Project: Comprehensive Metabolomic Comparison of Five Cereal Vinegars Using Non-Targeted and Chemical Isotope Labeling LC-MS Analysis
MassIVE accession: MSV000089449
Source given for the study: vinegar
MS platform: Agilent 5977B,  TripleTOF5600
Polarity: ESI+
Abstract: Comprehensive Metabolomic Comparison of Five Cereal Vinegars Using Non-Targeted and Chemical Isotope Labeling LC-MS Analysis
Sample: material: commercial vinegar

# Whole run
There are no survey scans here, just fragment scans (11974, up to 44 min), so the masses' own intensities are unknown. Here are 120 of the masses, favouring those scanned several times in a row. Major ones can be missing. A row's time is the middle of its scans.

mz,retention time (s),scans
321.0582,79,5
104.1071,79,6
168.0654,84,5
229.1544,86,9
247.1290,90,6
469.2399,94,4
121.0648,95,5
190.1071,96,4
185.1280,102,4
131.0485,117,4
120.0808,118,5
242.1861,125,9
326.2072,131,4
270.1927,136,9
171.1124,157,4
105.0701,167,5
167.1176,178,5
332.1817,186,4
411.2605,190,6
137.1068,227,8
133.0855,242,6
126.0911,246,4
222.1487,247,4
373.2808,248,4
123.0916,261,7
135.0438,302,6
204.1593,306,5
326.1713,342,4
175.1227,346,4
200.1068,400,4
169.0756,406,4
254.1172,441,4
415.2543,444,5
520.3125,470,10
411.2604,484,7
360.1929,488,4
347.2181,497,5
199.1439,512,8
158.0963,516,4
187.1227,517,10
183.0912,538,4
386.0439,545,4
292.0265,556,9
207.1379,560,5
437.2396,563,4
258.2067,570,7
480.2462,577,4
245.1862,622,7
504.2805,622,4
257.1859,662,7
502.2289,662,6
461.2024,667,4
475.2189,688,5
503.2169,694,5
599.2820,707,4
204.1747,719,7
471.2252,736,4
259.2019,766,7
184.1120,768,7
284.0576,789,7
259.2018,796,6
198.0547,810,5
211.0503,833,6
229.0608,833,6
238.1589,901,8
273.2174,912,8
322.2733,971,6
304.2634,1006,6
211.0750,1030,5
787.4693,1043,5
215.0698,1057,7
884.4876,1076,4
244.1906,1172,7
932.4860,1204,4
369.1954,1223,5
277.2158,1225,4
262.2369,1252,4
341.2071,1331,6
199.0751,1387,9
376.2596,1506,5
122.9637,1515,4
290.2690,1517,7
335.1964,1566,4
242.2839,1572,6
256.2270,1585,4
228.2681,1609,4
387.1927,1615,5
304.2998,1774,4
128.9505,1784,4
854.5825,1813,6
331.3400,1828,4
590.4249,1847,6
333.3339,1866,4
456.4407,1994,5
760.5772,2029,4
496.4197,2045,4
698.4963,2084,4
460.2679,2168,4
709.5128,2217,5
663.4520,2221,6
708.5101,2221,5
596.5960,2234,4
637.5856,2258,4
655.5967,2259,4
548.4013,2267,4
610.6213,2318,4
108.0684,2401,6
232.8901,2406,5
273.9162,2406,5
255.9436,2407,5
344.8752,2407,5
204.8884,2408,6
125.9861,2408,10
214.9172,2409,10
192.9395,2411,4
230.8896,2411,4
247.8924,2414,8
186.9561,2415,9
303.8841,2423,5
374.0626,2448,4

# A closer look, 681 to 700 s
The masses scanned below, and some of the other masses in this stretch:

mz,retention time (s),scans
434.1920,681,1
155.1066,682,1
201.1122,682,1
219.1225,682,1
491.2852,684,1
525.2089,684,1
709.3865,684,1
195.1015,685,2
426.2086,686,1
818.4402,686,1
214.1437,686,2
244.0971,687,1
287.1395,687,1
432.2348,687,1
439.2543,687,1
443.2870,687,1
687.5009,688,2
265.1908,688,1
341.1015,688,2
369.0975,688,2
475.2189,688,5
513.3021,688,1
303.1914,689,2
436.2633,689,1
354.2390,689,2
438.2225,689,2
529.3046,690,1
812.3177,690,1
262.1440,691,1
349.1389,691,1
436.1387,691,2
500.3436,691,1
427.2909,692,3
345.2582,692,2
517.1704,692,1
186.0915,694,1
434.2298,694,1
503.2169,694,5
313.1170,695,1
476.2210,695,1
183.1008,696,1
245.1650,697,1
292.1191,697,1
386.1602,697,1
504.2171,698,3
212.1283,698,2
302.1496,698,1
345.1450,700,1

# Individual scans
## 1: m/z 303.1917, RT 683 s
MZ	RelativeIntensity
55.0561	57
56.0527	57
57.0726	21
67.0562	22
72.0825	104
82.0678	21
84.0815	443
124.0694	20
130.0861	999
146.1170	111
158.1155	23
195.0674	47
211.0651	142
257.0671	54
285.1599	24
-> Ion C14H27N2O5+, likely [M+H]+ of C14H26N2O5; structure open. Class: Carboxylic acids and derivatives.
Peaks: 84.0815 C5H10N+; 130.0861 C6H12NO2+ (loss of C8H15NO3); 146.1170 C7H16NO2+ (loss of C7H11NO3)

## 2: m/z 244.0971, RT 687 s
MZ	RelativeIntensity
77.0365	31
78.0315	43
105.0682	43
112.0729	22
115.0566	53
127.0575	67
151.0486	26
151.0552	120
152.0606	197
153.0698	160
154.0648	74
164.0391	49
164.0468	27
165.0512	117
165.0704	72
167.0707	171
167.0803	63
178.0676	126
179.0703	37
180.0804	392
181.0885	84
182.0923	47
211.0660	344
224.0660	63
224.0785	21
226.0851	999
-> Ion C14H14NO3+, likely [M+H]+ of C14H13NO3; structure open.
Peaks: 151.0552 C12H7+ (loss of C2H7NO3); 153.0698 C12H9+ (loss of C2H5NO3); 154.0648 C11H8N+ (loss of C3H6O3); 165.0704 C13H9+ (loss of CH5NO3); 167.0707 C9H11O3+ (loss of C5H3N); 180.0804 C13H10N+ (loss of CH2O2 + H2O); 226.0851 C14H12NO2+ (loss of H2O)

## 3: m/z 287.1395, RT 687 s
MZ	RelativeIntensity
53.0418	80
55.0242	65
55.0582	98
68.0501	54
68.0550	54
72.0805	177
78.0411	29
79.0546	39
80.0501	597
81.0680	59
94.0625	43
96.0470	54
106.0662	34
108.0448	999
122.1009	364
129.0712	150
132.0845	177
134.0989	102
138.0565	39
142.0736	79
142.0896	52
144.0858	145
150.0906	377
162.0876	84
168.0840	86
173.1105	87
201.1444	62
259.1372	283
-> Ion C16H19N2O3+, likely [M+H]+ of C16H18N2O3; structure open.
Peaks: 68.0501 C4H6N+; 72.0805 C4H10N+; 80.0501 C5H6N+; 108.0448 C6H6NO+ (loss of C10H13NO2); 150.0906 C9H12NO+ (loss of C7H7NO2)

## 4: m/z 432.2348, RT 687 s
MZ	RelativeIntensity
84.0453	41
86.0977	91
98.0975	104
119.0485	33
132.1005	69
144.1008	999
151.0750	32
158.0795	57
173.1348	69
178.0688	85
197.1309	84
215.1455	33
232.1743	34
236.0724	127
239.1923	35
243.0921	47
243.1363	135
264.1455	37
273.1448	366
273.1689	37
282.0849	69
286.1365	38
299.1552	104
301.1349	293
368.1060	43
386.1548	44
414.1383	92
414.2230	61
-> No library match. No confident formula. Small ions: 98.0975 C6H12N+, 86.0977 C5H12N+.

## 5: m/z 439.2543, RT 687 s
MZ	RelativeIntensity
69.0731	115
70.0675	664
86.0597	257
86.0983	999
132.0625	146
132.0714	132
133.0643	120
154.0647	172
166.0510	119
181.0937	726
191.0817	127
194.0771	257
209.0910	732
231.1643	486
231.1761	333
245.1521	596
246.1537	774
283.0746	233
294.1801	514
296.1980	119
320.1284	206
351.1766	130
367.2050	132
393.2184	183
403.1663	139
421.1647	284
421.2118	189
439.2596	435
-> Tentative composition C21H35N4O6+.

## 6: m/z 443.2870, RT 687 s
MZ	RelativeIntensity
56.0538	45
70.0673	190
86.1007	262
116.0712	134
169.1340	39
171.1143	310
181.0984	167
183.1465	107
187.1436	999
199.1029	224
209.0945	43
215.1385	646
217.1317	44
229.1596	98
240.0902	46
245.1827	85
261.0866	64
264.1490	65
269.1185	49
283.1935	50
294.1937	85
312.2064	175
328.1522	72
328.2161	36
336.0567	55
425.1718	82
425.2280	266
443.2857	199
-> Tentative composition C21H39N4O6+.
Peaks: 116.0712 C5H10NO2+; 181.0984 C9H13N2O2+; 187.1436 C9H19N2O2+; 199.1029 C4H15N4O5+; 215.1385 C10H19N2O3+; 229.1596 C16H21O+; 312.2064 C19H26N3O+; 328.1522 C14H22N3O6+ (loss of C7H17N); 443.2857 C21H39N4O6+ (precursor)

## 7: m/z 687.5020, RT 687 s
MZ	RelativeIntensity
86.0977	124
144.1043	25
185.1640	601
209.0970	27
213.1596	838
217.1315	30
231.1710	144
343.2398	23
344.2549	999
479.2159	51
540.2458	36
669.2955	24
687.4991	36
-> Ion formula C34H67N6O8+; adduct and structure open. Class: Polypeptides.
Peaks: 86.0977 C5H12N+; 213.1596 C11H21N2O2+; 231.1710 C11H23N2O3+; 344.2549 C17H34N3O4+; 687.4991 C34H67N6O8+ (precursor)

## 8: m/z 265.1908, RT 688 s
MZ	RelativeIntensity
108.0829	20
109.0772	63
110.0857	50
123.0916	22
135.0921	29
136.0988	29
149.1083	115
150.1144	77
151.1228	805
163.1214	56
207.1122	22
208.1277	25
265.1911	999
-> Ion formula C15H25N2O2+; adduct and structure open. Class: Carboxylic acids and derivatives.
Peaks: 109.0772 C6H9N2+ (loss of C9H16O2); 149.1083 C9H13N2+ (loss of C6H12O2); 151.1228 C9H15N2+ (loss of C6H10O2); 265.1911 C15H25N2O2+ (precursor)

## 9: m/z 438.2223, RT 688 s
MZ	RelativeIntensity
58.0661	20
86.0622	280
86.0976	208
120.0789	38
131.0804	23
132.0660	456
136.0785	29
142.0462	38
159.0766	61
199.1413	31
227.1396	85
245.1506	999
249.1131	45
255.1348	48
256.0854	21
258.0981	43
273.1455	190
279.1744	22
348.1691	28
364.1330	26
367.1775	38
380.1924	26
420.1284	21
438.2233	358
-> Ion C21H32N3O7+, likely [M+H]+ of C21H31N3O7; structure open. Class: Carboxylic acids and derivatives.
Peaks: 86.0976 C5H12N+; 132.0660 C5H10NO3+; 159.0766 C6H11N2O3+; 227.1396 C11H19N2O3+; 245.1506 C11H21N2O4+ (loss of C10H11NO3); 249.1131 C14H17O4+ (loss of C7H15N3O3); 255.1348 C12H19N2O4+ (loss of C9H13NO3); 258.0981 C11H16NO6+ (loss of C10H16N2O); 273.1455 C12H21N2O5+ (loss of C9H11NO2); 438.2233 C21H32N3O7+ (precursor)

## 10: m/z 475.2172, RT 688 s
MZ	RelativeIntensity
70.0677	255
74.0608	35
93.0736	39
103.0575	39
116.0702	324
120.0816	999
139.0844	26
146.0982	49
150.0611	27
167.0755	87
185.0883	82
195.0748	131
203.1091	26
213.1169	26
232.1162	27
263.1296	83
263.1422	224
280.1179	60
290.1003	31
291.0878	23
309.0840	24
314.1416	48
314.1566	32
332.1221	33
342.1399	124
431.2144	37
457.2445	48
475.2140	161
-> Ion C23H31N4O7+, likely [M+H]+ of C23H30N4O7; structure open.
Chance of each structure for C23H32N4O8 [M+H-H2O]+: CC(O)C(NC(=O)C(N)CCC(=O)O)C(=O)NC(Cc1ccccc1)C(=O)N1CCCC1C(=O)O (in silico): 0.13; not listed: 0.87
Peaks: 116.0702 C5H10NO2+; 120.0816 C8H10N+; 280.1179 C14H18NO5+ (loss of C9H13N3O2); 475.2140 C23H31N4O7+ (precursor)

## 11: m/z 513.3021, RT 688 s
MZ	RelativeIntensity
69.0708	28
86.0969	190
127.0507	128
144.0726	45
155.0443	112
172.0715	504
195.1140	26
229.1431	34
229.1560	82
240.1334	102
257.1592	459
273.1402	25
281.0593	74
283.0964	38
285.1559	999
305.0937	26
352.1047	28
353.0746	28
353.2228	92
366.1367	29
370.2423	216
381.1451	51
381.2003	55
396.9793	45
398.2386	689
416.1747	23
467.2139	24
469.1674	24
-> Ion C23H41N6O7+, likely [M+H]+ of C23H40N6O7; structure open.
Peaks: 86.0969 C5H12N+; 127.0507 C5H7N2O2+; 172.0715 C6H10N3O3+; 229.1560 C11H21N2O3+; 285.1559 C12H21N4O4+; 381.2003 C19H29N2O6+ (loss of C4H12N4O); 398.2386 C18H32N5O5+ (loss of C5H9NO2)

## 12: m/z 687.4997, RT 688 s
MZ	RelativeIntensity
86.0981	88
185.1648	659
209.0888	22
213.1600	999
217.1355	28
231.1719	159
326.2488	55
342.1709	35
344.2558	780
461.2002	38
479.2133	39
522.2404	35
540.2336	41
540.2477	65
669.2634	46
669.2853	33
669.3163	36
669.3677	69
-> Ion formula C34H67N6O8+; adduct and structure open. Class: Polypeptides.
Peaks: 185.1648 C10H21N2O+; 213.1600 C11H21N2O2+; 231.1719 C11H23N2O3+; 326.2488 C22H32NO+; 344.2558 C17H34N3O4+

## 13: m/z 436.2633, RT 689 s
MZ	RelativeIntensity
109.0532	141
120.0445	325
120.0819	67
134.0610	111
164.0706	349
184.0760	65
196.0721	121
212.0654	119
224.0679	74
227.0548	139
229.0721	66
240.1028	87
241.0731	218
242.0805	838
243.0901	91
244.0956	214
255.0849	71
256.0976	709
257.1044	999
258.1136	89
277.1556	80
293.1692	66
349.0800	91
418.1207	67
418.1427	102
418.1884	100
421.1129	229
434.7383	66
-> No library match. No confident formula. Small ions: 120.0819 C8H10N+.

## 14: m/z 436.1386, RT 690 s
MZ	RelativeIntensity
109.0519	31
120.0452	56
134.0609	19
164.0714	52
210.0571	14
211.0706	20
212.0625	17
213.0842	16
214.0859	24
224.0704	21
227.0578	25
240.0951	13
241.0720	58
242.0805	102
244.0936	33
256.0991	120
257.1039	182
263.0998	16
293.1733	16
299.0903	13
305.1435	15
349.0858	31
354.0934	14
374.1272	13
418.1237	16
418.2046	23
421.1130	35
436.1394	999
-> Tentative composition C24H22NO7+.

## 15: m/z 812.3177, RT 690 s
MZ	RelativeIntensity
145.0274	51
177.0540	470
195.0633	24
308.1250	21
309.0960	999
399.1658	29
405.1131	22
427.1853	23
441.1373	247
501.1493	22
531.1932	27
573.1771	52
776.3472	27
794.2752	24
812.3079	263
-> Tentative composition C34H54NO21+.
Peaks: 177.0540 C10H9O3+; 309.0960 C15H17O7+

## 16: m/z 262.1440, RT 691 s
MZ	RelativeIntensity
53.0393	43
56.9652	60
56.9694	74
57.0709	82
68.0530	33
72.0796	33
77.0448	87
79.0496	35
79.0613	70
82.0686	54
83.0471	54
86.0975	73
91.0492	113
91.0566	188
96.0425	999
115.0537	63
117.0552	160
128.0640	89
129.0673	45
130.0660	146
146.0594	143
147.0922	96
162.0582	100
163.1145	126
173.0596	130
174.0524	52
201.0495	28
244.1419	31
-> Tentative composition C15H20NO3+. Much of the strong signal is not assigned to this ion.

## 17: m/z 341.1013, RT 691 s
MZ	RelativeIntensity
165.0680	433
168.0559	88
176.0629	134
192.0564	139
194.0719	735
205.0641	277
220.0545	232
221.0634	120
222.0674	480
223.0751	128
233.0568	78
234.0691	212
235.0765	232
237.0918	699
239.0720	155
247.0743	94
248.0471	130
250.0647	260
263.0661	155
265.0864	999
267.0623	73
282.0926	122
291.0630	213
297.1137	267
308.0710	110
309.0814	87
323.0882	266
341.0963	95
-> Ion C19H17O6+, likely [M+H]+ of C19H16O6; structure open.
Peaks: 176.0629 C14H8+•; 192.0564 C14H8O+•; 194.0719 C14H10O+•; 205.0641 C15H9O+ (loss of C4H8O5); 222.0674 C15H10O2+•; 223.0751 C15H11O2+ (loss of C4H6O4); 234.0691 C16H10O2+•; 235.0765 C16H11O2+ (loss of C3H6O4); 237.0918 C16H13O2+ (loss of C3H4O4); 239.0720 C15H11O3+ (loss of C4H6O3); 247.0743 C17H11O2+ (loss of C2H6O4); 265.0864 C17H13O3+ (loss of C2H4O3); 297.1137 C18H17O4+ (loss of CO2)

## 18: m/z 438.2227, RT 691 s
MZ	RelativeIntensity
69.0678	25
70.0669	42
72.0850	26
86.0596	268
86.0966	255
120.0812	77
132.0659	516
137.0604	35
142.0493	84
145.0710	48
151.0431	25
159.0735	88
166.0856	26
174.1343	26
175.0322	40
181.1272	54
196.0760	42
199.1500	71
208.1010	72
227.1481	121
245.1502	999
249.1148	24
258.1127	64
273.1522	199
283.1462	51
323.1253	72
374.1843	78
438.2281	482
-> Ion C21H32N3O7+, likely [M+H]+ of C21H31N3O7; structure open. Class: Carboxylic acids and derivatives.
Peaks: 86.0596 C4H8NO+; 86.0966 C5H12N+; 120.0812 C8H10N+; 132.0659 C5H10NO3+; 142.0493 C6H8NO3+; 196.0760 C13H10NO+; 245.1502 C11H21N2O4+ (loss of C10H11NO3); 258.1127 C15H16NO3+ (loss of C6H16N2O4); 273.1522 C20H19N+•; 323.1253 C15H19N2O6+ (loss of C6H13NO); 438.2281 C21H32N3O7+ (precursor)

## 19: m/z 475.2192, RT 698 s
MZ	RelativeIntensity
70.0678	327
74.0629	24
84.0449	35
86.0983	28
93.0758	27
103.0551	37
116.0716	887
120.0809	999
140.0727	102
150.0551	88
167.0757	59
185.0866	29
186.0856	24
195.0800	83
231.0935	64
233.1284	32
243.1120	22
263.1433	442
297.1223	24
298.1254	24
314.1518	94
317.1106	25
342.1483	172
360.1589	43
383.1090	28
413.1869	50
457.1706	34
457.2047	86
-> Ion C23H31N4O7+, likely [M+H]+ of C23H30N4O7; structure open.
Chance of each structure for C23H32N4O8 [M+H-H2O]+: CC(O)C(NC(=O)C(N)CCC(=O)O)C(=O)NC(Cc1ccccc1)C(=O)N1CCCC1C(=O)O (in silico): 0.13; not listed: 0.87
Peaks: 116.0716 C5H10NO2+; 120.0809 C8H10N+; 150.0551 C8H8NO2+; 195.0800 C14H11O+; 263.1433 C19H19O+

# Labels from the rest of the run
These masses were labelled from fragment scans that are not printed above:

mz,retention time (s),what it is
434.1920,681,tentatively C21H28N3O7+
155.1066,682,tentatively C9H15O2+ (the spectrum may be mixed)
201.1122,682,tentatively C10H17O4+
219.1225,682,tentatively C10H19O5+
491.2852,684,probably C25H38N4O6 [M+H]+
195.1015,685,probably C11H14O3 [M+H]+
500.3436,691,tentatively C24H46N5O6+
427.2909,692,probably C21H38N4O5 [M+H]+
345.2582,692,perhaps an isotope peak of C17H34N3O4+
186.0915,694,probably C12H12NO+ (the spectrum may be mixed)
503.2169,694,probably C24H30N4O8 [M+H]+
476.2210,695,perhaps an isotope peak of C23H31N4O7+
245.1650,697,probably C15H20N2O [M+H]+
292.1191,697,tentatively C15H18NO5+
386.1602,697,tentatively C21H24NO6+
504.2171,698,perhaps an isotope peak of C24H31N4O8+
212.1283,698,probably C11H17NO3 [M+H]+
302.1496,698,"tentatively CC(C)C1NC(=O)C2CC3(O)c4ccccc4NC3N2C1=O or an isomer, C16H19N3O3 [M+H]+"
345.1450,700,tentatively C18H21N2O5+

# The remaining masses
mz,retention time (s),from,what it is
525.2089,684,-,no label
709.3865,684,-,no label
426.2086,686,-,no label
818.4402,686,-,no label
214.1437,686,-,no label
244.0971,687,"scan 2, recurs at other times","probably C14H13NO3 [M+H]+ (perhaps background, or a peak's tail)"
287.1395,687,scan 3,probably C16H18N2O3 [M+H]+
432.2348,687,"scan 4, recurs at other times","no label (perhaps background, or a peak's tail)"
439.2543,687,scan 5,tentatively C21H35N4O6+
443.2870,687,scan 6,tentatively C21H39N4O6+
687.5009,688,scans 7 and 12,C34H67N6O8+
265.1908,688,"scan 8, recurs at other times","C15H25N2O2+ (perhaps background, or a peak's tail)"
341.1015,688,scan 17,probably C19H16O6 [M+H]+
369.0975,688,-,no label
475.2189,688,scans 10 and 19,probably C23H30N4O7 [M+H]+
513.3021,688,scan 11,probably C23H40N6O7 [M+H]+
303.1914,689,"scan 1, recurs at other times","probably C14H26N2O5 [M+H]+ (perhaps background, or a peak's tail)"
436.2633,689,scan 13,no label
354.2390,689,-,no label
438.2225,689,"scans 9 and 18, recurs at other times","probably C21H31N3O7 [M+H]+ (perhaps background, or a peak's tail)"
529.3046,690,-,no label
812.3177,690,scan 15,tentatively C34H54NO21+
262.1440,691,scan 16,tentatively C15H20NO3+ (the spectrum may be mixed)
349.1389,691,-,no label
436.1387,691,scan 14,tentatively C24H22NO7+
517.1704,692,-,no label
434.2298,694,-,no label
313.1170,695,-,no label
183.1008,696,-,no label